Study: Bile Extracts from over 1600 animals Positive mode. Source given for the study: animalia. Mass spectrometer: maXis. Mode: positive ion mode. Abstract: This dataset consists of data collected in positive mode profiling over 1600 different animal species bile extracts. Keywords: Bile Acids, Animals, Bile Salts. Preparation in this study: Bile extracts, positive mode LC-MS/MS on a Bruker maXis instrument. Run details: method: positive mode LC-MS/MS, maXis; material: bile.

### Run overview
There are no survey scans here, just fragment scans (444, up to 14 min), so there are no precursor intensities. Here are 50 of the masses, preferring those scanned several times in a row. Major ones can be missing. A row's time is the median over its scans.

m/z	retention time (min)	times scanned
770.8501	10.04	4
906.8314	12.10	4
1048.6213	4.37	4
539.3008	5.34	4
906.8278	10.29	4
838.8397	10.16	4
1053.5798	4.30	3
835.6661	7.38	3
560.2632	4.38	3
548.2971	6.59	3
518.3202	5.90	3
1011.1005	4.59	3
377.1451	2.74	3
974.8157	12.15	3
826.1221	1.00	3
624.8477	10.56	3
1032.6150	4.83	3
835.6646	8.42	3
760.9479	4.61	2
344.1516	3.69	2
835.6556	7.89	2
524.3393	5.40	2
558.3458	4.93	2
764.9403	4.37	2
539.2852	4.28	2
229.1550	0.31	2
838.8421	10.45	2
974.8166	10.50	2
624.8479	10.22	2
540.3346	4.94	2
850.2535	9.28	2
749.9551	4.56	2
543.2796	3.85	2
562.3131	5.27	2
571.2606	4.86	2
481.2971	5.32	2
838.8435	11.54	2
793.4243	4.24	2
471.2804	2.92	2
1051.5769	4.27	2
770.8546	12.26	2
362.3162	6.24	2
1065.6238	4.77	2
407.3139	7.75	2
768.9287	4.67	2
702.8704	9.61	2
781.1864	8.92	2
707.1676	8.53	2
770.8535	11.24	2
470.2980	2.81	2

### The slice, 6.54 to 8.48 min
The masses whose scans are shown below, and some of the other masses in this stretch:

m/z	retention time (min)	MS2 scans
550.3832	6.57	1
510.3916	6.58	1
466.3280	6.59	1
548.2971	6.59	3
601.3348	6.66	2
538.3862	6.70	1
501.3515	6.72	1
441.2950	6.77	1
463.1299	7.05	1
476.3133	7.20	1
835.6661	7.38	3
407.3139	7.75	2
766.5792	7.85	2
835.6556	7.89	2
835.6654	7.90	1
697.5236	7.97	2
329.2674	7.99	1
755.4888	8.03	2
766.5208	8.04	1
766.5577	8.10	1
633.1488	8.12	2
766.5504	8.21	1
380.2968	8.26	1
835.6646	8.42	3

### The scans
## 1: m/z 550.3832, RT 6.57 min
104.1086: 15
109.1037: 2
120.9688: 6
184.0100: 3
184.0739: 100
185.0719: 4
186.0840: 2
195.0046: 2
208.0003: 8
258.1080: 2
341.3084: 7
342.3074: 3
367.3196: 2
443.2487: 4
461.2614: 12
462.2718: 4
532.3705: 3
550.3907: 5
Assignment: Lipid LPC 20:1 (C28H56NO7P, [M+H]+); chains and positions are not fixed.
Peaks:
  120.9688: C2H2O4P+
  208.0003: C5H7NO6P+
  550.3907: C28H57NO7P+ precursor

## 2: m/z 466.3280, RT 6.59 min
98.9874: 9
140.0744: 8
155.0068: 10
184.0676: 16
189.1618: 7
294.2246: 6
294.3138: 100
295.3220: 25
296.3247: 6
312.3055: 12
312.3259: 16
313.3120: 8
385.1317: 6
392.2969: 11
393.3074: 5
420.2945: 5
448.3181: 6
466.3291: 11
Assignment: Ion C23H49NO6P+, likely [M+H]+ of C23H48NO6P; structure open. Likely class: Glycerophospholipids.
Peaks:
  294.3138: C20H40N+ loss of C3H9O6P
  312.3259: C20H42NO+ loss of C3H7O5P
  313.3120: C20H41O2+ loss of C3H8NO4P
  448.3181: C23H47NO5P+ loss of H2O
  466.3291: C23H49NO6P+ precursor
Ranked candidates for C23H48NO6P [M+H]+:
  CCCCCCCCC=CCCCCCCCCNCCOP(=O)(O)OCC(O)CO (in silico), p=9%
  something else, p=91%

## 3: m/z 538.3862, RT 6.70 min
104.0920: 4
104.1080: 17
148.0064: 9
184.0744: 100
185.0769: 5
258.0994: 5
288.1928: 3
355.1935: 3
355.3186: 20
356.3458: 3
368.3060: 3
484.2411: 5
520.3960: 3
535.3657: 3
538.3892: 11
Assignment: Level 3: LPC 19:0 | C27H56NO7P | [M+H]+. Branching and the place of the chain on the backbone are not determined.
Peaks:
  104.1080: C5H14NO+
  355.3186: C22H43O3+ loss of C5H14NO4P
  538.3892: C27H57NO7P+ precursor

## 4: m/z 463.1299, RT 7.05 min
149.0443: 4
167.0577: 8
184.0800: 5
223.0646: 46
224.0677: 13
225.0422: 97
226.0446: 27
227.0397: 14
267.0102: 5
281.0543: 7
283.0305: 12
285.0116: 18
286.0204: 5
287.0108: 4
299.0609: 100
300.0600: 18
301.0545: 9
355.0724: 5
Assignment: Reads as siloxane background ion.

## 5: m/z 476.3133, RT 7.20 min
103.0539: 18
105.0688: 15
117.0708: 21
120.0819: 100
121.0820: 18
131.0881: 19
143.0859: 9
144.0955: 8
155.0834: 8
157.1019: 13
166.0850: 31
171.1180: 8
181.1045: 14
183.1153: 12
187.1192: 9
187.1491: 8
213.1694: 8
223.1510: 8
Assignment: [M+H]+ of C31H41NO3. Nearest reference: FA 22:6 amide of phenylalanine; the fit is partial.
Peaks:
  103.0539: C8H7+
  105.0688: C8H9+
  117.0708: C9H9+
  120.0819: C8H10N+
  143.0859: C11H11+
  157.1019: C12H13+
  166.0850: C9H12NO2+
  171.1180: C13H15+
  183.1153: C14H15+

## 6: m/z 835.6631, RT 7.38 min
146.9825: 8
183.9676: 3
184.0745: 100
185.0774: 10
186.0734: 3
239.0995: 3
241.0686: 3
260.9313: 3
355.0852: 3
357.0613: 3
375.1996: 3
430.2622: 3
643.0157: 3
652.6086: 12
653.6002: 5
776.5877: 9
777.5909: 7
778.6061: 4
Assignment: Ion formula C47H93N2NaO6P+; adduct and structure open. Likely class: Sphingolipids.
Peaks:
  146.9825: C2H5NaO4P+
  776.5877: C44H84NNaO6P+ loss of C3H9N
  777.5909: C43H83N2NaO6P+ loss of C4H10
  778.6061: C44H86NNaO6P+ loss of C3H7N

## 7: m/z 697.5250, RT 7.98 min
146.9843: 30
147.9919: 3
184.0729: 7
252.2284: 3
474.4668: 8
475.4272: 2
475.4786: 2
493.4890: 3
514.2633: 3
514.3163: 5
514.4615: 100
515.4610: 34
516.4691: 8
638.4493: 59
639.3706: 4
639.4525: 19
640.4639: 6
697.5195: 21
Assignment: Lipid SM 32:1;O2 (C37H75N2O6P, [M+Na]+); chains and positions are not fixed.
Peaks:
  146.9843: C4H4O4P+
  638.4493: C34H66NNaO6P+ loss of C3H9N
  640.4639: C34H68NNaO6P+ loss of C3H7N
  697.5195: C37H75N2NaO6P+ precursor

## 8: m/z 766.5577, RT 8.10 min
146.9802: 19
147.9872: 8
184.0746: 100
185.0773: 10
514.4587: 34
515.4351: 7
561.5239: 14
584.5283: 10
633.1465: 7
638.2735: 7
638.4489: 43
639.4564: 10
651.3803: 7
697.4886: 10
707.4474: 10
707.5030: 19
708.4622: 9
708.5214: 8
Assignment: Best ion formula, uncertain: C40H81NO10P+. Likely class: Glycerophospholipids.
Peaks:
  147.9872: C3H2NO6+
  561.5239: C37H69O3+
  639.4564: C33H68O9P+ loss of C7H13NO
  708.5214: C37H75NO9P+ loss of C3H6O

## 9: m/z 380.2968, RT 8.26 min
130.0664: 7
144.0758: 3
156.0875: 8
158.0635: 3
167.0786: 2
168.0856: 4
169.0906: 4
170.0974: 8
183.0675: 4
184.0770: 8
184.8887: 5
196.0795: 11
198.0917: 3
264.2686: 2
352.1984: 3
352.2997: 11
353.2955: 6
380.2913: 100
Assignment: Neutral losses: CO to 352.2997. Small ions: 144.0758 C5H10N3O2+. No confident formula. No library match.

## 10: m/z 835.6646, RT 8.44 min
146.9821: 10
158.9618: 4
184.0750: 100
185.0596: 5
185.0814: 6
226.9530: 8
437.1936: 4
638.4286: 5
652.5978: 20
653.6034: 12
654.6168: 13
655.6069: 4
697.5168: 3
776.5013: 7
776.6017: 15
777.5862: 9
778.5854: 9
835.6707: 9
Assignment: Ion formula C47H93N2NaO6P+; adduct and structure open.
Peaks:
  146.9821: C2H5NaO4P+
  184.0750: C12H10NO+
  185.0596: C12H9O2+
  777.5862: C43H83N2NaO6P+ loss of C4H10
  835.6707: C47H93N2NaO6P+ precursor

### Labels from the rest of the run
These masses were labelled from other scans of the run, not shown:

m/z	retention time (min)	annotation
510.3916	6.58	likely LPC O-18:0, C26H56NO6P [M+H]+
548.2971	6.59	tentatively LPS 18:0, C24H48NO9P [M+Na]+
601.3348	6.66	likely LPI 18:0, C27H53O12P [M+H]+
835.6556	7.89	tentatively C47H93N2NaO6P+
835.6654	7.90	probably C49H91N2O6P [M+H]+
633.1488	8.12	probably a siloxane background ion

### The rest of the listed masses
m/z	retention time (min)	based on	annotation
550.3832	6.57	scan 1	LPC 20:1, C28H56NO7P [M+H]+
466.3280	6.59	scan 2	probably C23H48NO6P [M+H]+
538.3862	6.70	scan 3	LPC 19:0, C27H56NO7P [M+H]+
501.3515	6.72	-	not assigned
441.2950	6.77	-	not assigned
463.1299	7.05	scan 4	probably a siloxane background ion
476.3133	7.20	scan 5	tentatively FA 22:6 amide of phenylalanine or an isomer, C31H41NO3 [M+H]+
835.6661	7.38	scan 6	C47H93N2NaO6P+
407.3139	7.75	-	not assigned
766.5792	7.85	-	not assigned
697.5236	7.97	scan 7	SM 32:1;O2, C37H75N2O6P [M+Na]+
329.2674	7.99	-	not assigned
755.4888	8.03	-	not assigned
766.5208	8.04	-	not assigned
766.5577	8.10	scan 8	tentatively C40H81NO10P+
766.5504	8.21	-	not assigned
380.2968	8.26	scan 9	not assigned
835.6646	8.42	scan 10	C47H93N2NaO6P+